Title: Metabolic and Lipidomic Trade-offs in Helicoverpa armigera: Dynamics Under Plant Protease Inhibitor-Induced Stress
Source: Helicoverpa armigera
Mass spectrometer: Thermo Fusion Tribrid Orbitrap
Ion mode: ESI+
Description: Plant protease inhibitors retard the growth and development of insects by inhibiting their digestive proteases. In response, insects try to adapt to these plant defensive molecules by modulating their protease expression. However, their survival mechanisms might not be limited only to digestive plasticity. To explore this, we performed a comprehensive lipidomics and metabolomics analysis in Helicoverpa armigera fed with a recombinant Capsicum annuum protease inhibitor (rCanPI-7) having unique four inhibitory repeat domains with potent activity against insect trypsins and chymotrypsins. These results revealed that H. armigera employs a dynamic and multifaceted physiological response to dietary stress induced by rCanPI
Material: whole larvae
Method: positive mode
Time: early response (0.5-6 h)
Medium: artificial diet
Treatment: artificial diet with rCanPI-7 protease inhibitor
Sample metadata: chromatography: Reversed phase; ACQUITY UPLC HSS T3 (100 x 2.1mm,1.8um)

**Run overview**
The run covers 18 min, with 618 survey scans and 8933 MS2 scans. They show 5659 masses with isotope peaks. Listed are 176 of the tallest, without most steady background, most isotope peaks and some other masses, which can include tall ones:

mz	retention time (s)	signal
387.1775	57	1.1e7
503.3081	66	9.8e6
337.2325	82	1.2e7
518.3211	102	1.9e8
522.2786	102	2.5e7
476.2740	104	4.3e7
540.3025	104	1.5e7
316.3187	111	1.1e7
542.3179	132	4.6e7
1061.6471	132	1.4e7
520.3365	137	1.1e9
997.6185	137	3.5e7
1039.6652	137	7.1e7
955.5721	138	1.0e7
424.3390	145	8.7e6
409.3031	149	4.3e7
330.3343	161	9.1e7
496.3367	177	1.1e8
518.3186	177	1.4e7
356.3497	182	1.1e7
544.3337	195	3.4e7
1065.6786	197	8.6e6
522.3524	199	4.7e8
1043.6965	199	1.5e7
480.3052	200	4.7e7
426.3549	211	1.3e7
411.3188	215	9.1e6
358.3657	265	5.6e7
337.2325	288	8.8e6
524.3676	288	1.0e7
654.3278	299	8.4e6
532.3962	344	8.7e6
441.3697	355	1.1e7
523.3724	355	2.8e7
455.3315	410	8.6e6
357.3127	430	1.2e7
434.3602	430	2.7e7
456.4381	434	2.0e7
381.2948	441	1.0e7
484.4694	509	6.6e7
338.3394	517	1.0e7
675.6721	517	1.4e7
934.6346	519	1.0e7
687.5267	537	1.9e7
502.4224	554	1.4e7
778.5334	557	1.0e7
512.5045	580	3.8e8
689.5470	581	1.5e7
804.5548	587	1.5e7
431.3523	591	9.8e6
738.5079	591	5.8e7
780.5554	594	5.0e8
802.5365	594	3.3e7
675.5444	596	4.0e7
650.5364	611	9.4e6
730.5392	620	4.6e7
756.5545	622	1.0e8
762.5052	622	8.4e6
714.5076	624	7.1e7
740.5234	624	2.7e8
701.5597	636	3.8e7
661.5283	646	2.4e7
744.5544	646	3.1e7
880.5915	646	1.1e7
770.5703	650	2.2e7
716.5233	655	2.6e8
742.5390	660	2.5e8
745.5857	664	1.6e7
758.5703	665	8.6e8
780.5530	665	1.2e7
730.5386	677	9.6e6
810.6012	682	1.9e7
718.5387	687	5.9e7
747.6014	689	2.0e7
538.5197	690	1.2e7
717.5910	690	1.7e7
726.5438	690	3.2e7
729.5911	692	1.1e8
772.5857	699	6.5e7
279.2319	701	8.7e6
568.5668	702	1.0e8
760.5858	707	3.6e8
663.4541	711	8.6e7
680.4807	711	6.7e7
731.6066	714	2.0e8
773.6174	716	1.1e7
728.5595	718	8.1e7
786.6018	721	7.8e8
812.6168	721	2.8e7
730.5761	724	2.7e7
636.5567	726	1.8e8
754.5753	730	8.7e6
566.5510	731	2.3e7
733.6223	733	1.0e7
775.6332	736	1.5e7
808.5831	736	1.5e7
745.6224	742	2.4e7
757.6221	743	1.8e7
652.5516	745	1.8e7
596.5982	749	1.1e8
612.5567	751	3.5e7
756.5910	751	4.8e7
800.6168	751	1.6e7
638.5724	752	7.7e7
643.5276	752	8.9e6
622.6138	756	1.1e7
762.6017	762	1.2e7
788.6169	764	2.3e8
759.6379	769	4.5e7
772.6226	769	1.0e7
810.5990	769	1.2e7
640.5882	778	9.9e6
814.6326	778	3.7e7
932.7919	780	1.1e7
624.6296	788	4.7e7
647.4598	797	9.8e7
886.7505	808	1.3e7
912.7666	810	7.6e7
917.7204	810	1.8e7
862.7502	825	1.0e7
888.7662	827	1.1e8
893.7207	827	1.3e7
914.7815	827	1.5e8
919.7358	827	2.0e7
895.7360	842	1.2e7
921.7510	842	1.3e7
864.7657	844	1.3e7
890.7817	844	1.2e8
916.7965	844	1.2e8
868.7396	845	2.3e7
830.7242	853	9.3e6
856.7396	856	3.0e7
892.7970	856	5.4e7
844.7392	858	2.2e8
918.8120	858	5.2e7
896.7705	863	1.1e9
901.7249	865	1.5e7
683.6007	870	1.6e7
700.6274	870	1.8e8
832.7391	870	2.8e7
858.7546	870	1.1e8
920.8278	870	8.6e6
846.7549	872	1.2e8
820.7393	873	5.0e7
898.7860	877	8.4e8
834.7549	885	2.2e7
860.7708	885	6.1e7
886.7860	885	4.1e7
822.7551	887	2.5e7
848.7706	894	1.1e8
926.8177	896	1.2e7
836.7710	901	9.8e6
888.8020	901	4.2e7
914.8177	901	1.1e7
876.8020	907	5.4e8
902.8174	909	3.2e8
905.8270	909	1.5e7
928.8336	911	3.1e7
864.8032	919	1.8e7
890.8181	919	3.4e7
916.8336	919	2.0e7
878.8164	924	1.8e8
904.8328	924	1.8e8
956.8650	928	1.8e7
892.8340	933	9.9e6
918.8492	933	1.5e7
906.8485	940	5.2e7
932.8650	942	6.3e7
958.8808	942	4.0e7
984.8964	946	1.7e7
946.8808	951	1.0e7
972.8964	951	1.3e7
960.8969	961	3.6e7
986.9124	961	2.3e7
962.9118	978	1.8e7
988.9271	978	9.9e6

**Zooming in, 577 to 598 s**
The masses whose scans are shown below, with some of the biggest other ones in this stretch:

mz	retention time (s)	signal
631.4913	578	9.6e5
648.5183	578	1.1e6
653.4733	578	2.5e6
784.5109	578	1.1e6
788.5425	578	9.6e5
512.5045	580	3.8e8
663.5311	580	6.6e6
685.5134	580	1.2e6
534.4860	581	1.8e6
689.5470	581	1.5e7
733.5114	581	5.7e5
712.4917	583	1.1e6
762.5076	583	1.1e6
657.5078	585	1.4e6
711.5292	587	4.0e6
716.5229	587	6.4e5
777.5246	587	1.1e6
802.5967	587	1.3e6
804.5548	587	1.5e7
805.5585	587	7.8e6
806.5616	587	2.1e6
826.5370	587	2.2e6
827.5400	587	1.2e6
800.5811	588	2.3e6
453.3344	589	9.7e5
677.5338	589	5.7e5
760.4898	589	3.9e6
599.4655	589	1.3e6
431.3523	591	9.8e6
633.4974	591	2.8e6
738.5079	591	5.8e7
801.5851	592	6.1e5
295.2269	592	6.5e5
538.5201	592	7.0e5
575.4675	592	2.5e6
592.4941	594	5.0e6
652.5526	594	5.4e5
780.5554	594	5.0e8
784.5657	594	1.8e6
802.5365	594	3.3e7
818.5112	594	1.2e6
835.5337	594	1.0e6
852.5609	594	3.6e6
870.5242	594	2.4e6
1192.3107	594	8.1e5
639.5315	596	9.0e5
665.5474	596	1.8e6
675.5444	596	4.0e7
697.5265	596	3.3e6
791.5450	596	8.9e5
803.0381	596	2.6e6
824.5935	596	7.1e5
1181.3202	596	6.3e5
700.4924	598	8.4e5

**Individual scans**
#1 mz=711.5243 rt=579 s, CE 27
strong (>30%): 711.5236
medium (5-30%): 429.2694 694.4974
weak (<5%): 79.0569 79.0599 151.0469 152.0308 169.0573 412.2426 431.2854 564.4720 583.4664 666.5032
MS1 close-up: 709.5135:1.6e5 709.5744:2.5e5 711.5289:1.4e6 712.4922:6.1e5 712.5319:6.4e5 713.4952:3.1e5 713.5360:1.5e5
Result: Likely formula C41H72N2O6 ([M+Na]+, ion C41H72N2NaO6+). Class: Carboxylic acids and derivatives.
Peak assignments: 711.5236 = precursor | 694.4974 = C41H69NNaO6+ | 412.2426 = C23H35NNaO4+ | 169.0573 = C5H10N2NaO3+ | 152.0308 = C5H7NNaO3+ | 151.0469 = C5H8N2NaO2+
Structure candidates for C41H72N2O6 [M+Na]+, most likely first: CCCCCC=CCC=CC(CCCCCCC(=O)NC(CCC(N)=O)C(=O)O)OC(=O)CCCCCCCC=CCCCCCCCC (in silico), p=0.18 | CCCCCCCCC=CCCCCCCCC(=O)OC(C)CCCC=CCC=CCCCCCCCC(=O)NC(CCC(N)=O)C(=O)O (in silico), p=0.04 | other, p=0.78

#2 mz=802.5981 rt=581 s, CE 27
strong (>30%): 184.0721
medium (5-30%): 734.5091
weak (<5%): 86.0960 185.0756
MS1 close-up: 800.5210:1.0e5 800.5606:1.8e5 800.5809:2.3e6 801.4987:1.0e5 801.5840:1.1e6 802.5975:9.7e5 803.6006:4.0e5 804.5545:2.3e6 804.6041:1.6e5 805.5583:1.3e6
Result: Lipid PC 36:2;O (C44H84NO9P, [M+H]+); chains and positions are not fixed.
Peak assignments: 184.0721 = C5H15NO4P+

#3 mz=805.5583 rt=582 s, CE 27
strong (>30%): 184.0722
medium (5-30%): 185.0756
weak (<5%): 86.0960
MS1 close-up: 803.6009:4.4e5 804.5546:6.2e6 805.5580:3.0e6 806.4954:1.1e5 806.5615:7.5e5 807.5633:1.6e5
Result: Lipid PC 38:7 (C46H78NO8P, [M+H]+); chains and positions are not fixed. The selected precursor is its M+1 isotope peak.

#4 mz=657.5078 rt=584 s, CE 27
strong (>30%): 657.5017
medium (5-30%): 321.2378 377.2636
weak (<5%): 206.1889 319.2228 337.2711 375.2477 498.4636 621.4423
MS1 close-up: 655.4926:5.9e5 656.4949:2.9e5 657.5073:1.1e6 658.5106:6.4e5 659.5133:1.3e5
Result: Likely formula C39H70O6 ([M+Na]+, ion C39H70NaO6+).
Peak assignments: 657.5017 = precursor | 321.2378 = C18H34NaO3+

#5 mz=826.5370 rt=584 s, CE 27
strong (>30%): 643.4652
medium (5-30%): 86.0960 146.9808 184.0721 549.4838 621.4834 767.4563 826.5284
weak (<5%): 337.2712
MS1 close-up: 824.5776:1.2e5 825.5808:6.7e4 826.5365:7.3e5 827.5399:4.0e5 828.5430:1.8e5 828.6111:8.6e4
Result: Likely formula C46H78NO8P ([M+Na]+, ion C46H78NNaO8P+). Class: Glycerophospholipids.
Peak assignments: 826.5284 = precursor | 767.4563 = C43H69NaO8P+ | 146.9808 = C2H5NaO4P+ | 86.0960 = C5H12N+

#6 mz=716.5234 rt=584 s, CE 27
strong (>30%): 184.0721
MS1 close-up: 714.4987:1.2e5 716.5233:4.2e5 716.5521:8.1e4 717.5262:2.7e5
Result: The ion is C39H75NO8P+. Class: Glycerophospholipids.
Peak assignments: 184.0721 = C5H15NO4P+

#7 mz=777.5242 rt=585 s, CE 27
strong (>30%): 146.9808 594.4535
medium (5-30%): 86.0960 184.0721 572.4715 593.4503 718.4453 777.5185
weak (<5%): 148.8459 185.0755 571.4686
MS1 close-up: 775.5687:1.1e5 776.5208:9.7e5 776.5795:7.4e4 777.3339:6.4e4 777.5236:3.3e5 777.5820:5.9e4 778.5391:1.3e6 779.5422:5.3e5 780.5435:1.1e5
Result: Probably PC 34:4, C42H76NO8P, as [M+Na]+. The selected precursor is its M+1 isotope peak.

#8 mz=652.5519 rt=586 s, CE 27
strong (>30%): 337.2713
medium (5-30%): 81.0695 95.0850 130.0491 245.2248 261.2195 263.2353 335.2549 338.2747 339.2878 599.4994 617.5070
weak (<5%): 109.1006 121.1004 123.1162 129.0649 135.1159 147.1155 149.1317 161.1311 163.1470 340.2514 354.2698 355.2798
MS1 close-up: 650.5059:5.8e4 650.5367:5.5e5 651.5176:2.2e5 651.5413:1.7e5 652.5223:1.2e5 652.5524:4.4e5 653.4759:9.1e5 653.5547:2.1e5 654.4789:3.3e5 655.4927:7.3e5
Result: Likely formula C39H70O6 ([M+NH4]+, ion C39H74NO6+). Class: Glycerolipids.
Peak assignments: 617.5070 = C39H69O5+ | 599.4994 = C39H67O4+ | 339.2878 = C21H39O3+ | 337.2713 = C21H37O3+ | 335.2549 = C21H35O3+ | 263.2353 = C18H31O+ | 261.2195 = C18H29O+ | 245.2248 = C18H29+ | 135.1159 = C10H15+ | 121.1004 = C9H13+ | 109.1006 = C8H13+ | 95.0850 = C7H11+ | 81.0695 = C6H9+

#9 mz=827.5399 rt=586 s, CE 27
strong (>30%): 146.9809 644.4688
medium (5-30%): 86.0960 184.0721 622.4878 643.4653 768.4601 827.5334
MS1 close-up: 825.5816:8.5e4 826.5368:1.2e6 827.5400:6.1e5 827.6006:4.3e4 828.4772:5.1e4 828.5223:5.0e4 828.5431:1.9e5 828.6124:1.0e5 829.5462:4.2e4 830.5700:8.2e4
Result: Probably PC 38:7, C46H78NO8P, as [M+Na]+. The selected precursor is its M+1 isotope peak.

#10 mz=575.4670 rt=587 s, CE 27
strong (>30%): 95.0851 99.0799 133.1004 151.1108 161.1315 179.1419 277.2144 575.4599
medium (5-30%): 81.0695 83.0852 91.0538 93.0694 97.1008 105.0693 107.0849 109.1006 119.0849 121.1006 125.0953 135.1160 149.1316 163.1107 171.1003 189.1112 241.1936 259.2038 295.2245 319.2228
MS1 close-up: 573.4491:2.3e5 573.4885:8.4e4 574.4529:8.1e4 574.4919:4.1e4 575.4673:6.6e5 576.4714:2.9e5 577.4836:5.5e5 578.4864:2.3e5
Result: Best ion formula, uncertain: C36H63O5+. This ion alone may not settle the call.
Peak assignments: 575.4599 = precursor | 319.2228 = C20H31O3+ | 295.2245 = C18H31O3+ | 277.2144 = C18H29O2+ | 259.2038 = C18H27O+ | 241.1936 = C18H25+ | 189.1112 = C9H17O4+ | 179.1419 = C12H19O+ | 171.1003 = C9H15O3+ | 163.1107 = C11H15O+ | 161.1315 = C12H17+ | 151.1108 = C10H15O+ | 149.1316 = C11H17+ | 135.1160 = C10H15+ | 133.1004 = C10H13+ | 125.0953 = C8H13O+ | 121.1006 = C9H13+ | 119.0849 = C9H11+ | 109.1006 = C8H13+ | 107.0849 = C8H11+ | 105.0693 = C8H9+ | 99.0799 = C6H11O+ | 97.1008 = C7H13+ | 95.0851 = C7H11+ | 93.0694 = C7H9+ | 91.0538 = C7H7+ | 83.0852 = C6H11+ | 81.0695 = C6H9+

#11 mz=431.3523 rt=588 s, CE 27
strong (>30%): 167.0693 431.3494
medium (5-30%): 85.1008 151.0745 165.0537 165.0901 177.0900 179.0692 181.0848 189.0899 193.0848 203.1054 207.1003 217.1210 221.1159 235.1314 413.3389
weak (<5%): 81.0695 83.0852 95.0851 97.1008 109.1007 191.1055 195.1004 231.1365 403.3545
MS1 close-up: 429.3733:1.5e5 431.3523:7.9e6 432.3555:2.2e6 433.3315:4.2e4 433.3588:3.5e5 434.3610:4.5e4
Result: Likely formula C28H46O3 ([M+H]+, ion C28H47O3+). Class: Prenol lipids.
Peak assignments: 431.3494 = precursor | 413.3389 = C28H45O2+ | 235.1314 = C14H19O3+ | 221.1159 = C13H17O3+ | 217.1210 = C14H17O2+ | 207.1003 = C12H15O3+ | 203.1054 = C13H15O2+ | 193.0848 = C11H13O3+ | 189.0899 = C12H13O2+ | 181.0848 = C10H13O3+ | 179.0692 = C10H11O3+ | 177.0900 = C11H13O2+ | 167.0693 = C9H11O3+ | 165.0901 = C10H13O2+ | 165.0537 = C9H9O3+ | 151.0745 = C9H11O2+ | 95.0851 = C7H11+ | 85.1008 = C6H13+
Structure candidates for C28H46O3 [M+H]+, most likely first: CC(=CCC1=C(O)C(C)=C(C)C(=O)C1=O)CCCC(C)CCCC(C)CCCC(C)C, p=0.25 | CC1=C(C)C2=C(CCC(C)(CCCC(C)CCCC(C)CCCC(C)C)O2)C(=O)C1=O, p=0.19 | 2-hexadecyl-2,7,8-trimethyl-3,4-dihydrochromene-5,6-dione, CCCCCCCCCCCCCCCCC1(C)CCC2=C(O1)C(C)=C(C)C(=O)C2=O, p=0.03 | other, p=0.53

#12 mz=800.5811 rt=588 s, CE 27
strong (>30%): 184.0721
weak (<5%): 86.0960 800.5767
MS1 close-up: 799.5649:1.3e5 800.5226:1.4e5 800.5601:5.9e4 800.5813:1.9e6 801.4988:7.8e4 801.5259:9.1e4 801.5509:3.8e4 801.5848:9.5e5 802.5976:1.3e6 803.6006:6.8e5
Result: A weak lead: PC 36:3;O, C44H82NO9P, [M+H]+.
Peak assignments: 800.5767 = precursor | 184.0721 = C5H15NO4P+

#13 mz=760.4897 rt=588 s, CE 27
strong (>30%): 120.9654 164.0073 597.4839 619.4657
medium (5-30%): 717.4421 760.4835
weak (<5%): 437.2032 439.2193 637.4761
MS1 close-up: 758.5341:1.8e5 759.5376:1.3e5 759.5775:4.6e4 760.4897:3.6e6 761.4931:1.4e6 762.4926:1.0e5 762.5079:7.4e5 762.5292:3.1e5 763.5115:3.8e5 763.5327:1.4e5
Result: Likely formula C41H72NO8P ([M+Na]+, ion C41H72NNaO8P+). Class: Glycerophospholipids.
Peak assignments: 760.4835 = precursor | 717.4421 = C39H67NaO8P+ | 619.4657 = C39H64NaO4+ | 164.0073 = C2H8NNaO4P+

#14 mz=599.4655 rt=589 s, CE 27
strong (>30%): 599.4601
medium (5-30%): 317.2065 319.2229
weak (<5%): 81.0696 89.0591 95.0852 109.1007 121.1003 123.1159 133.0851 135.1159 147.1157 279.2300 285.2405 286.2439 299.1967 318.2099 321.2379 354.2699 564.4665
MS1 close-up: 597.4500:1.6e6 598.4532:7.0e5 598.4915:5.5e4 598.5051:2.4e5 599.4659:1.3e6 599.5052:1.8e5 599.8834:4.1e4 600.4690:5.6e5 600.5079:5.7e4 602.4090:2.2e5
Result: Best ion formula, uncertain: C36H64NaO5+. This ion alone may not settle the call.
Peak assignments: 599.4601 = precursor | 317.2065 = C18H30NaO3+ | 285.2405 = C17H33O3+ | 135.1159 = C10H15+ | 123.1159 = C9H15+ | 109.1007 = C8H13+ | 95.0852 = C7H11+ | 81.0696 = C6H9+

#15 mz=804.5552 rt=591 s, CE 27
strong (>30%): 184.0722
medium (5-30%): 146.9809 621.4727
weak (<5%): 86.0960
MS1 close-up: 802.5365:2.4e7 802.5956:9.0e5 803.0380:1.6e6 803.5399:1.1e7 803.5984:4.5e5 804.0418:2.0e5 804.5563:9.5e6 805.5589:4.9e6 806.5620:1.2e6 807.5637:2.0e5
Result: Comes out with scan 5, and the two masses fit one molecule, C46H78NO8P, as [M+Na]+ there and [M+H]+ here. Lipid PC 38:7 (C46H78NO8P, [M+H]+); chains and positions are not fixed.
Peak assignments: 184.0722 = C5H15NO4P+ | 86.0960 = C5H12N+

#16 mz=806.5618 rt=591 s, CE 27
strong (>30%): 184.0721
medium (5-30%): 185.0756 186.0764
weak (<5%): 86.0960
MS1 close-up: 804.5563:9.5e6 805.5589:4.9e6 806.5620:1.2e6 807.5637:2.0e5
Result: Probably PC 38:7, C46H78NO8P, as [M+H]+. The selected precursor is its M+2 isotope peak.

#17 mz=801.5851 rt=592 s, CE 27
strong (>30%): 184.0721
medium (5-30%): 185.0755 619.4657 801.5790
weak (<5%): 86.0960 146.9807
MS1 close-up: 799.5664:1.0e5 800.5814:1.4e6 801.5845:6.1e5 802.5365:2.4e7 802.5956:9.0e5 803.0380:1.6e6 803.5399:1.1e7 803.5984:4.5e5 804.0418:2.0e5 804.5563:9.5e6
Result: Best ion formula, uncertain: C44H83NO9P+. Class: Glycerophospholipids. The selected precursor is its M+1 isotope peak.

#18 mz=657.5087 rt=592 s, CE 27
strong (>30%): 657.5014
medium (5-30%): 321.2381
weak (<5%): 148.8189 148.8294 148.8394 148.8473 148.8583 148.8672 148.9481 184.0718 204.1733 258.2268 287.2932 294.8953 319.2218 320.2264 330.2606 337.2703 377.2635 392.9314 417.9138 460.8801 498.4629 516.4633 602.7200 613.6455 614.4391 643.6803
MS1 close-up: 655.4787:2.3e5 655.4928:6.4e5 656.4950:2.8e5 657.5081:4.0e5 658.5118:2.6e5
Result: Best ion formula, uncertain: C39H70NaO6+.
Peak assignments: 657.5014 = precursor | 319.2218 = C18H32NaO3+ | 287.2932 = C18H39O2+

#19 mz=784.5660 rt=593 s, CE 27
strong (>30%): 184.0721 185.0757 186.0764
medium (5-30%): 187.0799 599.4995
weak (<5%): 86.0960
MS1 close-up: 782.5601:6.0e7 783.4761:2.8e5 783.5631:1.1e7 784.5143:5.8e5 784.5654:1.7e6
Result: No confident formula. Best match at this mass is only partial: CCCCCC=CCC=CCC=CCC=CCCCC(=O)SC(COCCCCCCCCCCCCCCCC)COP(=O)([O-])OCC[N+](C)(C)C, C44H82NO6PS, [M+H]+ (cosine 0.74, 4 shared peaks).

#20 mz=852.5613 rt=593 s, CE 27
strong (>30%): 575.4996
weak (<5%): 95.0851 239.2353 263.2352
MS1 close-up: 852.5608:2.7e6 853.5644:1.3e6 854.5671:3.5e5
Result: [M+NH4]+ of PI 34:2, C43H79O13P (rule-based lipid annotation). Sum composition; the individual chains are not resolved.
Peak assignments: 575.4996 = C37H67O4+

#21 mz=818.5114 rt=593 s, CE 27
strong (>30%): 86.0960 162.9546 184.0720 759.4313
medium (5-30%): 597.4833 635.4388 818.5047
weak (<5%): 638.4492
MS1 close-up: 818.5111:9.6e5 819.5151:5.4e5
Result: Lipid PC 36:5 (C44H78NO8P, [M+K]+); chains and positions are not fixed. This ion alone may not settle the call.
Peak assignments: 818.5047 = precursor | 759.4313 = C41H69KO8P+ | 162.9546 = C2H5KO4P+ | 86.0960 = C5H12N+

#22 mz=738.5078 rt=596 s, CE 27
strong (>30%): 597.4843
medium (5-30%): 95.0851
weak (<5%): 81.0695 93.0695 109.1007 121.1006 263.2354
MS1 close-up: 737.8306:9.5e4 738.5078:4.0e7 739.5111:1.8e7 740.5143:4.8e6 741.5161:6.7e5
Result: Comes out with scan 13, and together they fit one molecule, C41H72NO8P, as [M+Na]+ there and [M+H]+ here. PE 36:5, C41H72NO8P, [M+H]+; phosphatidylethanolamine by its class-specific fragments.
Peak assignments: 597.4843 = C39H65O4+ | 121.1006 = C9H13+ | 95.0851 = C7H11+ | 81.0695 = C6H9+

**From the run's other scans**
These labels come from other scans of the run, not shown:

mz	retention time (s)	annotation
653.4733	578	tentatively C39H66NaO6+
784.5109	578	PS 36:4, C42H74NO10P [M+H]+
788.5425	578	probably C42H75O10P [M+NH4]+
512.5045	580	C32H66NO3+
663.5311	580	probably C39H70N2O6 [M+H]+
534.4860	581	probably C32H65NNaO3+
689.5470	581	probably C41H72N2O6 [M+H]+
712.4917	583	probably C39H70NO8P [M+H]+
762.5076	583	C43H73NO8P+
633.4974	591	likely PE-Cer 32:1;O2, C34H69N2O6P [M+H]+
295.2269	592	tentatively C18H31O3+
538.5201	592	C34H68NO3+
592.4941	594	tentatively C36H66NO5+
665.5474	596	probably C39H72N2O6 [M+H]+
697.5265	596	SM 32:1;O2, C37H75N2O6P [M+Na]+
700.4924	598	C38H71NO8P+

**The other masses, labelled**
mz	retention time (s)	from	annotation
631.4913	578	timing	probably [M+H]+ of the molecule that gives 653.4733 (tentatively C39H66O6)
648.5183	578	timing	probably [M+NH4]+ of the molecule that gives 653.4733 (tentatively C39H66O6)
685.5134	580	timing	probably [M+Na]+ of the molecule that gives 663.5311 (C39H70N2O6)
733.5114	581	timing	probably [M+2Na-H]+ of the molecule that gives 689.5470 (C41H72N2O6)
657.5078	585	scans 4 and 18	probably C39H70O6 [M+Na]+
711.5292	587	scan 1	probably C41H72N2O6 [M+Na]+
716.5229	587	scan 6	C39H75NO8P+
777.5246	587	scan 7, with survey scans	probably an isotope peak of 776.5214
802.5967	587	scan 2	PC 36:2;O, C44H84NO9P [M+H]+
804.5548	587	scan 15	PC 38:7, C46H78NO8P [M+H]+
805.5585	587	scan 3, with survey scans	probably an isotope peak of 804.5548
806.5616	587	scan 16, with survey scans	probably an isotope peak of 804.5548
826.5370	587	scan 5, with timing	probably [M+Na]+ of the molecule that gives 804.5548 (PC 38:7)
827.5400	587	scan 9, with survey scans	probably an isotope peak of 826.5370
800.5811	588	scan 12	tentatively PC 36:3;O, C44H82NO9P [M+H]+
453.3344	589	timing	probably [M+Na]+ of the molecule that gives 431.3523 (C28H46O3)
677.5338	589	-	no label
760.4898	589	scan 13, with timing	probably [M+Na]+ of the molecule that gives 738.5079 (PE 36:5)
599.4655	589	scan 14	tentatively C36H64NaO5+
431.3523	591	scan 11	probably C28H46O3 [M+H]+
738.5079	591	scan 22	PE 36:5, C41H72NO8P [M+H]+
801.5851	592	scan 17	perhaps an isotope peak of C44H83NO9P+
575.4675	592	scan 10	tentatively C36H63O5+
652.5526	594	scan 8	probably C39H70O6 [M+NH4]+
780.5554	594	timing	probably [M+H]+ of the molecule that gives 818.5112 (likely PC 36:5)
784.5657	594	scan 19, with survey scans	probably an isotope peak of 780.5554
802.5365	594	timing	probably [M+Na]+ of the molecule that gives 818.5112 (likely PC 36:5)
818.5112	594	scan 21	likely PC 36:5, C44H78NO8P [M+K]+
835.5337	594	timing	probably [M+H]+ of the molecule that gives 852.5609 (PI 34:2)
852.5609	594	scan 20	PI 34:2, C43H79O13P [M+NH4]+
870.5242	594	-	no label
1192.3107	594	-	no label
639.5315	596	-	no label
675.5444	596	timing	probably [M+H]+ of the molecule that gives 697.5265 (SM 32:1;O2)
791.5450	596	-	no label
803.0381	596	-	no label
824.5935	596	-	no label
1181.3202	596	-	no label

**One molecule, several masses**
- At 578 s, 3 masses probably come from one molecule, C39H66O6: 653.4733 [M+Na]+, 631.4913 [M+H]+ and 648.5183 [M+NH4]+.
- At 580 s, 2 masses probably come from one molecule, C39H70N2O6: 663.5311 [M+H]+ and 685.5134 [M+Na]+.
- At 581 s, 2 masses probably come from one molecule, C41H72N2O6: 689.5470 [M+H]+ and 733.5114 [M+2Na-H]+.
- At 587 s, 2 masses probably come from one molecule, PC 38:7 (C46H78NO8P): 804.5548 [M+H]+ and 826.5370 [M+Na]+.
- At 591 s, 2 masses probably come from one molecule, PE 36:5 (C41H72NO8P): 738.5079 [M+H]+ and 760.4898 [M+Na]+.
- At 591 s, 2 masses probably come from one molecule, C28H46O3: 431.3523 [M+H]+ and 453.3344 [M+Na]+.
- At 594 s, 2 masses probably come from one molecule, PI 34:2 (C43H79O13P): 852.5609 [M+NH4]+ and 835.5337 [M+H]+.
- At 594 s, 3 masses probably come from one molecule, likely PC 36:5 (C44H78NO8P): 818.5112 [M+K]+, 780.5554 [M+H]+ and 802.5365 [M+Na]+.
- At 596 s, 2 masses probably come from one molecule, SM 32:1;O2 (C37H75N2O6P): 697.5265 [M+Na]+ and 675.5444 [M+H]+.